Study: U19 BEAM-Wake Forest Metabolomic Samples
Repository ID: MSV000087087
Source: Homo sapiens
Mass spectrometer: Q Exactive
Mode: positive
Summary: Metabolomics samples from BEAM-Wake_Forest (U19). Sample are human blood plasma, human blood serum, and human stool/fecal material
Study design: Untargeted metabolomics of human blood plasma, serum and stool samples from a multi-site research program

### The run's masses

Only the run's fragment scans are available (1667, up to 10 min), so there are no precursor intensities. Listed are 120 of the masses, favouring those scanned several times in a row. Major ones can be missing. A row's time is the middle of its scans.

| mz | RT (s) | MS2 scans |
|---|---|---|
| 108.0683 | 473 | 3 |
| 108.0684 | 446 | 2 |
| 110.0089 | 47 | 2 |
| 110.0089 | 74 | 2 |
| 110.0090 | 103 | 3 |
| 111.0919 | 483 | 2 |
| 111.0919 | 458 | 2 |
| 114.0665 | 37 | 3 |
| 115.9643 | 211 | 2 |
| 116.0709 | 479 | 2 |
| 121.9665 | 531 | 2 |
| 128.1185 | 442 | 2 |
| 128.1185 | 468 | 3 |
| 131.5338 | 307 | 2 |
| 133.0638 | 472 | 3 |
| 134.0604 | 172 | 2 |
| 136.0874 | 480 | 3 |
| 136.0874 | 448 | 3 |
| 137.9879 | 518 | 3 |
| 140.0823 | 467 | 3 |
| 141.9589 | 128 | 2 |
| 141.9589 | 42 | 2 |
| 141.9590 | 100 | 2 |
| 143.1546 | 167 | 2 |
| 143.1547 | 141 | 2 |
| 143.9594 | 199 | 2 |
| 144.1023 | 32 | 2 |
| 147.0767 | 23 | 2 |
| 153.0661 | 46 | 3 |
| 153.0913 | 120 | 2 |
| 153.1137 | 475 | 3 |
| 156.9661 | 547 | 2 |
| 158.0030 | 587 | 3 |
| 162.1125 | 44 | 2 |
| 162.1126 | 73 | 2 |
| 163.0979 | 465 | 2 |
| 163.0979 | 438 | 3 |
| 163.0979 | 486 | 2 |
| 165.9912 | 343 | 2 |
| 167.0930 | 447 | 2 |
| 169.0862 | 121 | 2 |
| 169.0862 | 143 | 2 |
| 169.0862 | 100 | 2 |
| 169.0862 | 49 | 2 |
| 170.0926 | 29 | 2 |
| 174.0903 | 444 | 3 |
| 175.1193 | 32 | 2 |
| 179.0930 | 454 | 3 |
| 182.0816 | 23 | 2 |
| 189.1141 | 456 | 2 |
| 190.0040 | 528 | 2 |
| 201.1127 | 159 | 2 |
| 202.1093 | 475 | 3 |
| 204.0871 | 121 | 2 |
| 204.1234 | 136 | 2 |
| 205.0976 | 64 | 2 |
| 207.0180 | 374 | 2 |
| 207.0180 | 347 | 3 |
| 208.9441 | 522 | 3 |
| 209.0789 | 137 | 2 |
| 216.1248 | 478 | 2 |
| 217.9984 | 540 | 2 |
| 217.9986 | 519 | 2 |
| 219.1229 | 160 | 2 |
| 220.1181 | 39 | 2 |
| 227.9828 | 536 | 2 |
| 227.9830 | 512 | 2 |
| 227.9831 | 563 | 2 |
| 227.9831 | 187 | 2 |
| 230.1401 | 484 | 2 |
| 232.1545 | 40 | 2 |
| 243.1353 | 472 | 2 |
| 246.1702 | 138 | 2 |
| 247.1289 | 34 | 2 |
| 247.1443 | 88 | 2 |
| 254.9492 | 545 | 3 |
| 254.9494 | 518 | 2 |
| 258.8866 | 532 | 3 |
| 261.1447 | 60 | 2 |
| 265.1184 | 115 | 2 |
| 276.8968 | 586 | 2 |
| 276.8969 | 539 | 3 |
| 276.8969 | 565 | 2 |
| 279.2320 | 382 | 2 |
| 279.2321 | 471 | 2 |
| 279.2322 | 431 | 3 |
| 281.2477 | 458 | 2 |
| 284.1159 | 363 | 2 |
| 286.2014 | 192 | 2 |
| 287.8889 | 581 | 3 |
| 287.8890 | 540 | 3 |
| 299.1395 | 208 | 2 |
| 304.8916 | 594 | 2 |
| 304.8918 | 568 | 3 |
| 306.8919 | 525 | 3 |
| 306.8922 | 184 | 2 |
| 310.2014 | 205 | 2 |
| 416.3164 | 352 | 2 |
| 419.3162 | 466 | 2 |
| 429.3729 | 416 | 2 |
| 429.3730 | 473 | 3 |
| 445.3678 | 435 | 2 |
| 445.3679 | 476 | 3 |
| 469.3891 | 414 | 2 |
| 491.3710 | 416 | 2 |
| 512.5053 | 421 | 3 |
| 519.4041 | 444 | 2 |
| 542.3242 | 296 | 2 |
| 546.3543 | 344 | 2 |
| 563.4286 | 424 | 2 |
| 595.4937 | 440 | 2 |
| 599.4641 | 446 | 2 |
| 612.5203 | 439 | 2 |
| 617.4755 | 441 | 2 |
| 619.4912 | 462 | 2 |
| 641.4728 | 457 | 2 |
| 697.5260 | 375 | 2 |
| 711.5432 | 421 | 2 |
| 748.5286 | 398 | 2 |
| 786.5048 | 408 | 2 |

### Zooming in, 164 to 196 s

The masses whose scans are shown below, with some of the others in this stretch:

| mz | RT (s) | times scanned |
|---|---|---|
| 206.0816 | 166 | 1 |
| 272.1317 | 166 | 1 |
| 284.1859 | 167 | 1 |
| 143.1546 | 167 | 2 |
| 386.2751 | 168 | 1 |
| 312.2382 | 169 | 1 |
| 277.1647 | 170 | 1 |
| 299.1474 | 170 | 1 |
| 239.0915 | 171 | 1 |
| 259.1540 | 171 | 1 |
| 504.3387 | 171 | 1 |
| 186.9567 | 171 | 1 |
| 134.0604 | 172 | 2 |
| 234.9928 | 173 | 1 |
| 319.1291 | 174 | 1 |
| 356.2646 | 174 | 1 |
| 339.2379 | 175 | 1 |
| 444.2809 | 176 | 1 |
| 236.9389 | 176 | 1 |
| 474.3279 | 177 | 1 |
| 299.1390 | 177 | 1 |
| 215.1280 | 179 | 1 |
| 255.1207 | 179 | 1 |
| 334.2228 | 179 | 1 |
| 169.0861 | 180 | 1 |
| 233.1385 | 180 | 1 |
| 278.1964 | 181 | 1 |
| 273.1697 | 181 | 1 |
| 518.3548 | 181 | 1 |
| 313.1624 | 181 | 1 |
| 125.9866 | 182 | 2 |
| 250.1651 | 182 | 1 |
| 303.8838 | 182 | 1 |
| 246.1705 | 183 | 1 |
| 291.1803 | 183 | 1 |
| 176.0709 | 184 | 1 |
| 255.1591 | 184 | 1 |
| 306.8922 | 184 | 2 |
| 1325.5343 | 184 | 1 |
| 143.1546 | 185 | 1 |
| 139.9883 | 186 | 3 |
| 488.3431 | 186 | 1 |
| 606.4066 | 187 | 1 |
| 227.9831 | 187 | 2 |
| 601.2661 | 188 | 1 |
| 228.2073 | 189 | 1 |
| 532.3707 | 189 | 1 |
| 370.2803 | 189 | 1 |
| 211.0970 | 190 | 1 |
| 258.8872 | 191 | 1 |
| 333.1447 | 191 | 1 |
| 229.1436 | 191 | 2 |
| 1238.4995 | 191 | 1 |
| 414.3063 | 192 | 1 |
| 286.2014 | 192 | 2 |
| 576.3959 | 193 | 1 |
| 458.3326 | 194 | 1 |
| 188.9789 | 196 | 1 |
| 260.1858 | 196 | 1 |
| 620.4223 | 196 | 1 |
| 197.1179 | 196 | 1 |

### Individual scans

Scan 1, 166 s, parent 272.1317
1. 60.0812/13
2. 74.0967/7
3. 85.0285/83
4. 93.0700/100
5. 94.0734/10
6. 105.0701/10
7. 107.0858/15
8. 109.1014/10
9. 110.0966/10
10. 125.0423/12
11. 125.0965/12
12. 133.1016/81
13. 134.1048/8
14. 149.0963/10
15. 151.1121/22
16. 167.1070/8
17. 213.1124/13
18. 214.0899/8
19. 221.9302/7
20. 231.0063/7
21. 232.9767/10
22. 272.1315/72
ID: C13H22NO3S+; most likely C13H21NO3S as [M+H]+. No structure assigned.
Annotated peaks:
- m/z 60.0812 C3H10N+
- m/z 74.0967 C4H12N+
- m/z 85.0285 C4H5O2+
- m/z 93.0700 C7H9+
- m/z 105.0701 C8H9+
- m/z 107.0858 C8H11+
- m/z 109.1014 C8H13+
- m/z 110.0966 C7H12N+
- m/z 125.0423 C7H9S+
- m/z 125.0965 C8H13O+
- m/z 133.1016 C10H13+
- m/z 149.0963 C10H13O+
- m/z 151.1121 C10H15O+
- m/z 167.1070 C10H15O2+
- m/z 214.0899 C10H16NO2S+ (loss of C3H6O)
- m/z 272.1315 precursor

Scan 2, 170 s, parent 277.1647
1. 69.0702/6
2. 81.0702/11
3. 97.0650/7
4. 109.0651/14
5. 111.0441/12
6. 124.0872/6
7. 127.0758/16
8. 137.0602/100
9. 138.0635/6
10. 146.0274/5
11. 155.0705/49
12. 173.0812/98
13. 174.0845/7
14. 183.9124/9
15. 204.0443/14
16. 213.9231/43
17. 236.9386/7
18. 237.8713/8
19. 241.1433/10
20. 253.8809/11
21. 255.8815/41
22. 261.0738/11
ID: Best ion formula, uncertain: C13H25O6+.
Annotated peaks:
- m/z 69.0702 C5H9+
- m/z 81.0702 C6H9+
- m/z 97.0650 C6H9O+
- m/z 109.0651 C7H9O+
- m/z 111.0441 C6H7O2+
- m/z 127.0758 C7H11O2+
- m/z 137.0602 C8H9O2+
- m/z 173.0812 C8H13O4+
- m/z 241.1433 C13H21O4+ (loss of 2 H2O)

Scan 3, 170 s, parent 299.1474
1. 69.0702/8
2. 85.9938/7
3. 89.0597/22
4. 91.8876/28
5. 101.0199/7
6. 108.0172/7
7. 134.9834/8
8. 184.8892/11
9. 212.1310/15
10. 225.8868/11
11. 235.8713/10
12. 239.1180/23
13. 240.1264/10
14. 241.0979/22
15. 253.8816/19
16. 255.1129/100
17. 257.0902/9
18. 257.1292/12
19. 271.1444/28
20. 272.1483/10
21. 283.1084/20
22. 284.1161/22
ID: Small ions: 89.0597 C4H9O2+, 69.0702 C5H9+. Often a marker: 89.0597 (polyethylene glycol unit); isomers are possible.

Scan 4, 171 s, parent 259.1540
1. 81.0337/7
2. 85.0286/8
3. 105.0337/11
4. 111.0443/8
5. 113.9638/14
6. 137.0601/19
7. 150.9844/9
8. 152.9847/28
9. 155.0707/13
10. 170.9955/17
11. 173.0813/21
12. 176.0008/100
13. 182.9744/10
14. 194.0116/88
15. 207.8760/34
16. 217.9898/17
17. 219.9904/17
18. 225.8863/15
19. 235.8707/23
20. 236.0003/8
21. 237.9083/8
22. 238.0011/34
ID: The ion is C13H23O5+. This scan alone may not settle the call. Some main peaks are unassigned, so the spectrum may be mixed.

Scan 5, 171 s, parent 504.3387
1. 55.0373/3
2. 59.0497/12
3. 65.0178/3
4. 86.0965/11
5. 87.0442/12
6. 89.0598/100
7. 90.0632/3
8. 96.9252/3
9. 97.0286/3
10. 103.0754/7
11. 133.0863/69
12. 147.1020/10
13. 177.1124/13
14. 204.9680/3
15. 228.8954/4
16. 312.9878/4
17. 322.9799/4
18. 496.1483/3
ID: C22H50NO11+; most likely C22H46O11 as [M+NH4]+. No structure assigned. Class: Organooxygen compounds.
Annotated peaks:
- m/z 59.0497 C3H7O+
- m/z 87.0442 C4H7O2+
- m/z 89.0598 C4H9O2+
- m/z 103.0754 C5H11O2+
- m/z 133.0863 C6H13O3+
- m/z 147.1020 C7H15O3+
- m/z 177.1124 C8H17O4+
Candidates for C22H46O11 [M+NH4]+, with the chance of each:
- CC(O)COC(C)COCCOCCOCCOCCOCCOCCOCCOCCO (in silico) 0.08
- COCCOCCOCCOCCOCCOCCOCCOCCOCCOCCOC 0.08
- COCCOCCOCCOCCOCCOCCOCCOCCOCCOCCCO 0.03
- not listed 0.81

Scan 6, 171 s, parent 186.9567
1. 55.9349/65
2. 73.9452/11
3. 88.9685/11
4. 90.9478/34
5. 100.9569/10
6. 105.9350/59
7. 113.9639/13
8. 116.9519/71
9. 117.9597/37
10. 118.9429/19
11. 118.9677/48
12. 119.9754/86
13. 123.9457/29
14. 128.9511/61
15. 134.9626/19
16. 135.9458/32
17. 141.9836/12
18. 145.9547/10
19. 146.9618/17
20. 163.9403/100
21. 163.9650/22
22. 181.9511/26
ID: Reads as inorganic or metal-containing ion.

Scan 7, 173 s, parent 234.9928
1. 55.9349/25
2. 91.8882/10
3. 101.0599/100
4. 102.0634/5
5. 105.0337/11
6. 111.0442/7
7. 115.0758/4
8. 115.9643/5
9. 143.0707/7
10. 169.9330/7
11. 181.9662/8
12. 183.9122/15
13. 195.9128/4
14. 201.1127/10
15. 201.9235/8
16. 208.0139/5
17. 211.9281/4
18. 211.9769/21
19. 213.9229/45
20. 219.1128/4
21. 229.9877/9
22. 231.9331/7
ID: Probably not a sample metabolite as such: iron adduct ion, FeC6H12N2O2Cl+.

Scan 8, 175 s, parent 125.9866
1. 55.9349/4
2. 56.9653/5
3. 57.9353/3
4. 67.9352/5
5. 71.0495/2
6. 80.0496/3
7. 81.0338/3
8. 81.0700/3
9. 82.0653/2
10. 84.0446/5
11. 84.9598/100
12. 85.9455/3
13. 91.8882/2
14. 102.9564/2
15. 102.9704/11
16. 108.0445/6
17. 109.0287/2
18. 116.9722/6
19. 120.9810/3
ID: Probably not a sample metabolite as such: calcium adduct ion, CaC3H4NO2+.

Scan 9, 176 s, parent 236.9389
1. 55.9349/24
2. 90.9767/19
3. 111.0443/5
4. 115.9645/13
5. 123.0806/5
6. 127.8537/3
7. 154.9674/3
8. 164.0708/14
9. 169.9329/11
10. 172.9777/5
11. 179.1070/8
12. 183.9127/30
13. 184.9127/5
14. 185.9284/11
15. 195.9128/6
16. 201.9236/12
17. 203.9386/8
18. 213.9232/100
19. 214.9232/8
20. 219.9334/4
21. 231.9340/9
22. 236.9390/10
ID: Reads as inorganic or metal-containing ion.

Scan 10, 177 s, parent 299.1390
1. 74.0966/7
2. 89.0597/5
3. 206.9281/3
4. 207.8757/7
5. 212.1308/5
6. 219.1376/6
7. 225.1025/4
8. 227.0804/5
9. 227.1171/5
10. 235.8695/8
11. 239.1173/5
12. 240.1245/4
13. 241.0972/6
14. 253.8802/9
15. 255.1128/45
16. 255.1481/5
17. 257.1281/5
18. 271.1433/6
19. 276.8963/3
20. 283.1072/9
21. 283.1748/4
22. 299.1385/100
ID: C17H19N2O3+; most likely C17H18N2O3 as [M+H]+. No structure assigned.
Annotated peaks:
- m/z 74.0966 C4H12N+
- m/z 212.1308 C14H16N2+•
- m/z 225.1025 C14H13N2O+ (loss of C3H6O2)
- m/z 239.1173 C15H15N2O+ (loss of C2H4O2)
- m/z 241.0972 C14H13N2O2+ (loss of C3H6O)
- m/z 255.1128 C15H15N2O2+ (loss of C2H4O)
- m/z 257.1281 C15H17N2O2+ (loss of C2H2O)
- m/z 283.1072 C16H15N2O3+ (loss of CH4)
- m/z 299.1385 precursor

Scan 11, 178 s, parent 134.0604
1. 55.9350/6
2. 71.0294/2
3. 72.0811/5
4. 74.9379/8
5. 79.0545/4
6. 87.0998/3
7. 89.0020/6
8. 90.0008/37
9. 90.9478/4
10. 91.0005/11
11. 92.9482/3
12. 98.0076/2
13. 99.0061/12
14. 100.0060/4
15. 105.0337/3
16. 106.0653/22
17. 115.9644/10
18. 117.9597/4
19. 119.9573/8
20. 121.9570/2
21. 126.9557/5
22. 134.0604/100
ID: C8H8NO+; most likely C8H7NO as [M+H]+. No structure assigned.

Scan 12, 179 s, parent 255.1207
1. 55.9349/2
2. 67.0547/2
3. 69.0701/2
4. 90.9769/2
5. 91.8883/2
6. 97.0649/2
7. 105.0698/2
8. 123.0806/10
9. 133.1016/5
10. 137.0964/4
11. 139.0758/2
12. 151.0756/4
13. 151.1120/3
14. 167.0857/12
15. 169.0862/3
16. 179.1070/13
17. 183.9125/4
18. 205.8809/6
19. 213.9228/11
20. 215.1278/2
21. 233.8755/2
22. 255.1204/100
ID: The ion is C11H20NaO5+. This ion alone may not settle the call.

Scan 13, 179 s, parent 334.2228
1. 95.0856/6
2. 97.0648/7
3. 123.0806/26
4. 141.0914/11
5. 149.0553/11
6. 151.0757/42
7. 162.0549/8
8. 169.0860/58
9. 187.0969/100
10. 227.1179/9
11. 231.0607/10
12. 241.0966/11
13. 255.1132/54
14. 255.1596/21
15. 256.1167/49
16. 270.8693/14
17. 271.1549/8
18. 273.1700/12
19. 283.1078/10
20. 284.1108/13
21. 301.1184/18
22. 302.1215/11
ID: Best ion formula, uncertain: C16H32NO6+.
Annotated peaks:
- m/z 95.0856 C7H11+
- m/z 97.0648 C6H9O+
- m/z 123.0806 C8H11O+
- m/z 141.0914 C8H13O2+
- m/z 151.0757 C9H11O2+
- m/z 162.0549 C9H8NO2+
- m/z 169.0860 C9H13O3+
- m/z 187.0969 C9H15O4+
- m/z 255.1596 C14H23O4+
- m/z 271.1549 C14H23O5+
- m/z 273.1700 C14H25O5+ (loss of C2H7NO)

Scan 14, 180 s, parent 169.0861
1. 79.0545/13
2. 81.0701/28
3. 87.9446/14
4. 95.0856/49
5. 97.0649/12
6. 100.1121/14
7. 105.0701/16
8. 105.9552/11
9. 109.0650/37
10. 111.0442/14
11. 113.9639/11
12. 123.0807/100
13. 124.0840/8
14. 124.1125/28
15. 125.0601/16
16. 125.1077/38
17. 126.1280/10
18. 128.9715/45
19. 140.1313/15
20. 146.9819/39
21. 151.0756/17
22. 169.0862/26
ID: C9H13O3+; most likely C9H12O3 as [M+H]+. No structure assigned.
Annotated peaks:
- m/z 79.0545 C6H7+ (loss of C3H6O3)
- m/z 81.0701 C6H9+ (loss of C3H4O3)
- m/z 95.0856 C7H11+ (loss of C2H2O3)
- m/z 97.0649 C6H9O+ (loss of C3H4O2)
- m/z 105.0701 C8H9+ (loss of CH2O2 + H2O)
- m/z 109.0650 C7H9O+ (loss of C2H4O2)
- m/z 111.0442 C6H7O2+ (loss of C3H6O)
- m/z 123.0807 C8H11O+ (loss of CH2O2)
- m/z 125.0601 C7H9O2+ (loss of C2H4O)
- m/z 151.0756 C9H11O2+ (loss of H2O)
- m/z 169.0862 precursor

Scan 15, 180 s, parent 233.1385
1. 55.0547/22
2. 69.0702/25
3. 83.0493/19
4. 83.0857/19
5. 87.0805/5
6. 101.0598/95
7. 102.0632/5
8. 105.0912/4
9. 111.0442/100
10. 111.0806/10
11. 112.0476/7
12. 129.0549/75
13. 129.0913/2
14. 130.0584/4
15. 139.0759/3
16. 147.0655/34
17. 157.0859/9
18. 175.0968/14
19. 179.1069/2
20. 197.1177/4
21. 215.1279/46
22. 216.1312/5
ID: C11H21O5+; most likely C11H20O5 as [M+H]+. No structure assigned.
Annotated peaks:
- m/z 55.0547 C4H7+
- m/z 69.0702 C5H9+
- m/z 83.0493 C5H7O+
- m/z 83.0857 C6H11+
- m/z 87.0805 C5H11O+
- m/z 101.0598 C5H9O2+
- m/z 111.0442 C6H7O2+
- m/z 111.0806 C7H11O+
- m/z 129.0549 C6H9O3+
- m/z 147.0655 C6H11O4+ (loss of C5H10O)
- m/z 157.0859 C8H13O3+ (loss of C3H8O2)
- m/z 175.0968 C8H15O4+ (loss of C3H6O)
- m/z 197.1177 C11H17O3+ (loss of 2 H2O)
- m/z 215.1279 C11H19O4+ (loss of H2O)
Candidates for C11H20O5 [M+H]+, with the chance of each:
- neopentyl glycol adipate, CC(C)(CO)COC(=O)CCCCC(=O)O 0.50
- 6-(3-hydroxypentoxy)-6-oxohexanoic acid, CCC(O)CCOC(=O)CCCCC(=O)O 0.04
- not listed 0.46

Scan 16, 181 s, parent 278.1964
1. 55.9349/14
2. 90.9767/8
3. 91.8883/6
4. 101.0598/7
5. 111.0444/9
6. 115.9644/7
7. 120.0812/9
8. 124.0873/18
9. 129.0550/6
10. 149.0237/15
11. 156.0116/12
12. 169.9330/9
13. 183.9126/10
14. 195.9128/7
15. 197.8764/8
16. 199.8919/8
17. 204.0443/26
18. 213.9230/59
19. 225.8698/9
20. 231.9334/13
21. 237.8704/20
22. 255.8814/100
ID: The ion is C13H28NO5+. This scan alone may not settle the call. Some main peaks are unassigned, so the spectrum may be mixed.

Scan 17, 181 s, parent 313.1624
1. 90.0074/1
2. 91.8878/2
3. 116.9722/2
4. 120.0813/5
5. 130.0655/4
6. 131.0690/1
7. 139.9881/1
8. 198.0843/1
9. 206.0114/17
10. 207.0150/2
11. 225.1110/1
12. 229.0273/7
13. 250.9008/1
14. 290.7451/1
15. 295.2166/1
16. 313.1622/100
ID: Small ions: 130.0655 C9H8N+, 120.0813 C8H10N+. Often a marker: 130.0655 (indole methylene), 120.0813 (phenylalanine immonium); isomers are possible.

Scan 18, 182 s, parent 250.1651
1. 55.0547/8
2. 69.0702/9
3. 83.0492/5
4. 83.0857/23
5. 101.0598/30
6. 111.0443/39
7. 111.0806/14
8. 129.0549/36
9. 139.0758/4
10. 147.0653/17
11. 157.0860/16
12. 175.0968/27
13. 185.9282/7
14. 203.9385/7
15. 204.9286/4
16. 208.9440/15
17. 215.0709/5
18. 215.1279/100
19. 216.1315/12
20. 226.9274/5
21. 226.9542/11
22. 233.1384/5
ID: Comes out with scan 15, and together they fit one molecule, C11H20O5, as [M+H]+ there and [M+NH4]+ here. Tentatively neopentyl glycol adipate, CC(C)(CO)COC(=O)CCCCC(=O)O (C11H20O5, [M+NH4]+).
Annotated peaks:
- m/z 55.0547 C4H7+
- m/z 69.0702 C5H9+
- m/z 83.0492 C5H7O+
- m/z 83.0857 C6H11+
- m/z 101.0598 C5H9O2+
- m/z 111.0443 C6H7O2+
- m/z 111.0806 C7H11O+
- m/z 129.0549 C6H9O3+
- m/z 139.0758 C8H11O2+
- m/z 147.0653 C6H11O4+
- m/z 157.0860 C8H13O3+
- m/z 175.0968 C8H15O4+ (loss of C3H9NO)
- m/z 215.1279 C11H19O4+ (loss of H2O + NH3)
- m/z 233.1384 C11H21O5+ (loss of NH3)
Candidates for C11H20O5 [M+NH4]+, with the chance of each:
- neopentyl glycol adipate, CC(C)(CO)COC(=O)CCCCC(=O)O 0.62
- 6-(2-hydroxypentoxy)-6-oxohexanoic acid, CCCC(O)COC(=O)CCCCC(=O)O 0.04
- 6-(3-hydroxypentoxy)-6-oxohexanoic acid, CCC(O)CCOC(=O)CCCCC(=O)O 0.04
- 6-(5-hydroxypentoxy)-6-oxohexanoic acid, O=C(O)CCCCC(=O)OCCCCCO 0.03
- not listed 0.27

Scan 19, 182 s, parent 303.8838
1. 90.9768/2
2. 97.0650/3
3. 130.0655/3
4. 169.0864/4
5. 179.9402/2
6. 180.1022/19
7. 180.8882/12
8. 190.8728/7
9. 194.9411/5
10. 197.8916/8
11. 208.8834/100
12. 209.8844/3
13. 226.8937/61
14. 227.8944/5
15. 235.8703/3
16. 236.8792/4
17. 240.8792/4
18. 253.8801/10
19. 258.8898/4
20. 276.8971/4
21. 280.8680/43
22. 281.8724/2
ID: Reads as inorganic or metal-containing ion.

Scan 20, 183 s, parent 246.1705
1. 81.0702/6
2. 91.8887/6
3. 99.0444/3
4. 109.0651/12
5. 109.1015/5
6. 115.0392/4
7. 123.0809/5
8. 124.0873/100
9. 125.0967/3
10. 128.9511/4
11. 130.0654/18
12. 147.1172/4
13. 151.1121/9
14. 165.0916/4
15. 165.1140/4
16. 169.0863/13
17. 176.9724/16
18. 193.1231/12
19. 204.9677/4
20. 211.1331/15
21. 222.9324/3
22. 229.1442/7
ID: Best ion formula, uncertain: C12H24NO4+.

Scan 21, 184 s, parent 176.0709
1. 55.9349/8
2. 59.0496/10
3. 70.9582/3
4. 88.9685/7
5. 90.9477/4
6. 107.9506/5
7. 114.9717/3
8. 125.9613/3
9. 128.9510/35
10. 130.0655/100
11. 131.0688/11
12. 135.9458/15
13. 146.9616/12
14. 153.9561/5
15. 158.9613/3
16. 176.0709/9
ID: Likely Indole-3-acetic acid, O=C(O)Cc1c[nH]c2ccccc12 (C10H9NO2, [M+H]+).
Annotated peaks:
- m/z 130.0655 C9H8N+ indolylmethyl (quinolinium)
- m/z 176.0709 precursor
Candidates for C10H9NO2 [M+H]+, with the chance of each:
- Indole-3-acetic acid, O=C(O)Cc1c[nH]c2ccccc12 0.90
- not listed 0.10

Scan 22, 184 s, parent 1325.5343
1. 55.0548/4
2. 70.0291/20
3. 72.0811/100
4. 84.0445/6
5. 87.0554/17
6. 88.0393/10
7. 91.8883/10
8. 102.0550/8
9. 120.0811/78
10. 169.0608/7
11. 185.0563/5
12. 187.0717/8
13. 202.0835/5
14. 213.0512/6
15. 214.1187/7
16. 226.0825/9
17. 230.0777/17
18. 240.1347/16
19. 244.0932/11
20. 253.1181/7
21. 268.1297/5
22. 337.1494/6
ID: Small ions: 169.0608 C7H9N2O3+, 120.0811 C8H10N+, 102.0550 C4H8NO2+, 88.0393 C3H6NO2+, 87.0554 C3H7N2O+, 84.0445 C4H6NO+, 72.0811 C4H10N+, 70.0291 C3H4NO+. Often a marker: 120.0811 (phenylalanine immonium); isomers are possible.

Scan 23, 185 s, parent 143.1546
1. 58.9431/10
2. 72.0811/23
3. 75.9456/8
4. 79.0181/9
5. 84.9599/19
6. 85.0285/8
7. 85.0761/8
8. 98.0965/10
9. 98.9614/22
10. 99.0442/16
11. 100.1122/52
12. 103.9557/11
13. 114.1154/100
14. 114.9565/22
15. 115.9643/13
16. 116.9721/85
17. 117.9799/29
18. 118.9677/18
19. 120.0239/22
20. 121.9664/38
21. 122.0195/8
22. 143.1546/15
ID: C8H19N2+; most likely C8H18N2 as [M+H]+. No structure assigned. Some main peaks are unassigned, so the spectrum may be mixed.

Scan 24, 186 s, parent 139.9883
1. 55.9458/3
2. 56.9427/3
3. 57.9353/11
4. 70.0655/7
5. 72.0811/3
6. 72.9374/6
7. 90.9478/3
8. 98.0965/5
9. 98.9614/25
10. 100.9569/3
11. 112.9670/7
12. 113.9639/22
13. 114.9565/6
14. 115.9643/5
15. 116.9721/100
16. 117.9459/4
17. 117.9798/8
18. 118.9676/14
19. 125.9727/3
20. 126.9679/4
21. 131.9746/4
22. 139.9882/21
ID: Reads as inorganic or metal-containing ion.

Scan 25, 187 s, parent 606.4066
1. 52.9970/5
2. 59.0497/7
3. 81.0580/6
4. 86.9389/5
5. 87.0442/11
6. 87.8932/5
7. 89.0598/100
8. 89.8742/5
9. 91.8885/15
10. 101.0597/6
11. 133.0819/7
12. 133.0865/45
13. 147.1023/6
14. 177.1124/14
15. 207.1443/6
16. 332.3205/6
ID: C27H60NO13+; most likely C27H56O13 as [M+NH4]+. No structure assigned. Class: Organooxygen compounds. This scan alone may not settle the call.
Annotated peaks:
- m/z 59.0497 C3H7O+
- m/z 87.0442 C4H7O2+
- m/z 89.0598 C4H9O2+
- m/z 101.0597 C5H9O2+
- m/z 133.0865 C6H13O3+
- m/z 147.1023 C7H15O3+
- m/z 177.1124 C8H17O4+

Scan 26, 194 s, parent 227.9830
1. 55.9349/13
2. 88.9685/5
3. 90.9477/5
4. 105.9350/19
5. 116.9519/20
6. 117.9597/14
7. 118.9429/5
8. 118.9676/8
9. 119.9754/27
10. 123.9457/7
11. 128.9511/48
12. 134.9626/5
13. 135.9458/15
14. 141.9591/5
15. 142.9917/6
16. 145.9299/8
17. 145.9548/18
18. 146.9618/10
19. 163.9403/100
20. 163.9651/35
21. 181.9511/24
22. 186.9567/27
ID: Reads as inorganic or metal-containing ion.

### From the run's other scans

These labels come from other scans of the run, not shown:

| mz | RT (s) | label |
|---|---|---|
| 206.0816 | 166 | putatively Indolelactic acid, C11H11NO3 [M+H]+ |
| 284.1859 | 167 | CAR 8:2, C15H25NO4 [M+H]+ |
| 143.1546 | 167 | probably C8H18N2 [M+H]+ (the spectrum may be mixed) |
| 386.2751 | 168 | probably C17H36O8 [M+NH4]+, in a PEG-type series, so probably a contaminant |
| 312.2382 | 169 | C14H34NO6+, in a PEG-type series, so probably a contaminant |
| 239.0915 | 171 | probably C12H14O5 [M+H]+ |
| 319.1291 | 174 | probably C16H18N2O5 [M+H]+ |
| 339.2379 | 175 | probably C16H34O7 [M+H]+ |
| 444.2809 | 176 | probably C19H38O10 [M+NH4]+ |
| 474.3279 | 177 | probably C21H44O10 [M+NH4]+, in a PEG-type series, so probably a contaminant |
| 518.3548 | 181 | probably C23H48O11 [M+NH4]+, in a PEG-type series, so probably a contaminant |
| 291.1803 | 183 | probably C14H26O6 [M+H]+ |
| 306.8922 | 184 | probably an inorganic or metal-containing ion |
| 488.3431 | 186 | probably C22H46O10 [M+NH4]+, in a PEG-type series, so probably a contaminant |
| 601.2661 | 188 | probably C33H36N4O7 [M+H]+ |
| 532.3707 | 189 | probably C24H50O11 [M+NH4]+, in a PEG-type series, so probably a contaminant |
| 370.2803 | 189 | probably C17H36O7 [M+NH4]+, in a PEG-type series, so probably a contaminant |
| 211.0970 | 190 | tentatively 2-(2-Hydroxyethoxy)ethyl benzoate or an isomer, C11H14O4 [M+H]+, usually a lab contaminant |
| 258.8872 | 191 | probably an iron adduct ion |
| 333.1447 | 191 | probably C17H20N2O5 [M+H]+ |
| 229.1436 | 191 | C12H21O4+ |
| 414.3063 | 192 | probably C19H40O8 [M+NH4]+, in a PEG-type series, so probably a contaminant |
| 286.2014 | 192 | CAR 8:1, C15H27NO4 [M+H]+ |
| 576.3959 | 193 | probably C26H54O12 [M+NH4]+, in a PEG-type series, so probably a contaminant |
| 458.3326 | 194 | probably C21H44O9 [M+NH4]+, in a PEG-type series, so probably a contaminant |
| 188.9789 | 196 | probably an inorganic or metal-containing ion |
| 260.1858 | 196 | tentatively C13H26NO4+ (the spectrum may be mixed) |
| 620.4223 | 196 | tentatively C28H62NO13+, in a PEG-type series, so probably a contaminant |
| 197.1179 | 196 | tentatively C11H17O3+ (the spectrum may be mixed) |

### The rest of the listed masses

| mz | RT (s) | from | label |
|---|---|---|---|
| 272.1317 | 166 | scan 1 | probably C13H21NO3S [M+H]+ |
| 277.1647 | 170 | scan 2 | tentatively C13H25O6+ |
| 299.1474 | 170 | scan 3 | no label |
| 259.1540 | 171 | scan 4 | probably C13H23O5+ (the spectrum may be mixed) |
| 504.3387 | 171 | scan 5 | probably C22H46O11 [M+NH4]+ |
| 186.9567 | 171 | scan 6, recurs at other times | probably an inorganic or metal-containing ion (perhaps background, or a peak's tail) |
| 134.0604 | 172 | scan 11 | probably C8H7NO [M+H]+ |
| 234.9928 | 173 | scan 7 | probably an iron adduct ion |
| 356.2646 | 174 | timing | probably [M+NH4]+ of the molecule that gives 339.2379 (C16H34O7) |
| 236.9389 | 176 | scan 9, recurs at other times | probably an inorganic or metal-containing ion (perhaps background, or a peak's tail) |
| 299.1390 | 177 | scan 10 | probably C17H18N2O3 [M+H]+ |
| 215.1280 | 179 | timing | probably [M+H-H2O]+ of the molecule that gives 250.1651 (tentatively neopentyl glycol adipate), usually a lab contaminant |
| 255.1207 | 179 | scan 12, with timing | probably [M+Na]+ of the molecule that gives 250.1651 (tentatively neopentyl glycol adipate), usually a lab contaminant |
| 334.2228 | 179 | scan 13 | tentatively C16H32NO6+ |
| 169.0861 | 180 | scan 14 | probably C9H12O3 [M+H]+ |
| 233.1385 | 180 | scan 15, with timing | probably [M+H]+ of the molecule that gives 250.1651 (tentatively neopentyl glycol adipate), usually a lab contaminant |
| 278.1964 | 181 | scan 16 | probably C13H28NO5+ (the spectrum may be mixed) |
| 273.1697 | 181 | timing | probably [M+H-H2O]+ of the molecule that gives 291.1803 (C14H26O6) |
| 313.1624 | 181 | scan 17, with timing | probably [M+Na]+ of the molecule that gives 291.1803 (C14H26O6) |
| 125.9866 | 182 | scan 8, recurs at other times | probably a calcium adduct ion (perhaps background, or a peak's tail) |
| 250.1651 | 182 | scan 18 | tentatively neopentyl glycol adipate, C11H20O5 [M+NH4]+, usually a lab contaminant |
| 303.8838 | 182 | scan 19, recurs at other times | probably an inorganic or metal-containing ion (perhaps background, or a peak's tail) |
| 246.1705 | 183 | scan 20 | tentatively C12H24NO4+ |
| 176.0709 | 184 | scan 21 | likely Indole-3-acetic acid, C10H9NO2 [M+H]+ |
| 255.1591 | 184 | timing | probably [M+H-2H2O]+ of the molecule that gives 291.1803 (C14H26O6) |
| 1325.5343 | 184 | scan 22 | no label |
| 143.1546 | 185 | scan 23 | probably C8H18N2 [M+H]+ (the spectrum may be mixed) |
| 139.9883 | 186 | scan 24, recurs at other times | probably an inorganic or metal-containing ion (perhaps background, or a peak's tail) |
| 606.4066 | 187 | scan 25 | probably C27H56O13 [M+NH4]+ |
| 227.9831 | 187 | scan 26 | probably an inorganic or metal-containing ion |
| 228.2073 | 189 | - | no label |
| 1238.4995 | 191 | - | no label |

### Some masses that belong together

- At 175 s, 2 masses probably come from one molecule, C16H34O7: 339.2379 [M+H]+ and 356.2646 [M+NH4]+.
- At 182 s, 4 masses probably come from one molecule, tentatively neopentyl glycol adipate (C11H20O5), usually a lab contaminant: 250.1651 [M+NH4]+, 233.1385 [M+H]+, 255.1207 [M+Na]+ and 215.1280 [M+H-H2O]+.
- At 183 s, 4 masses probably come from one molecule, C14H26O6: 291.1803 [M+H]+, 313.1624 [M+Na]+, 273.1697 [M+H-H2O]+ and 255.1591 [M+H-2H2O]+.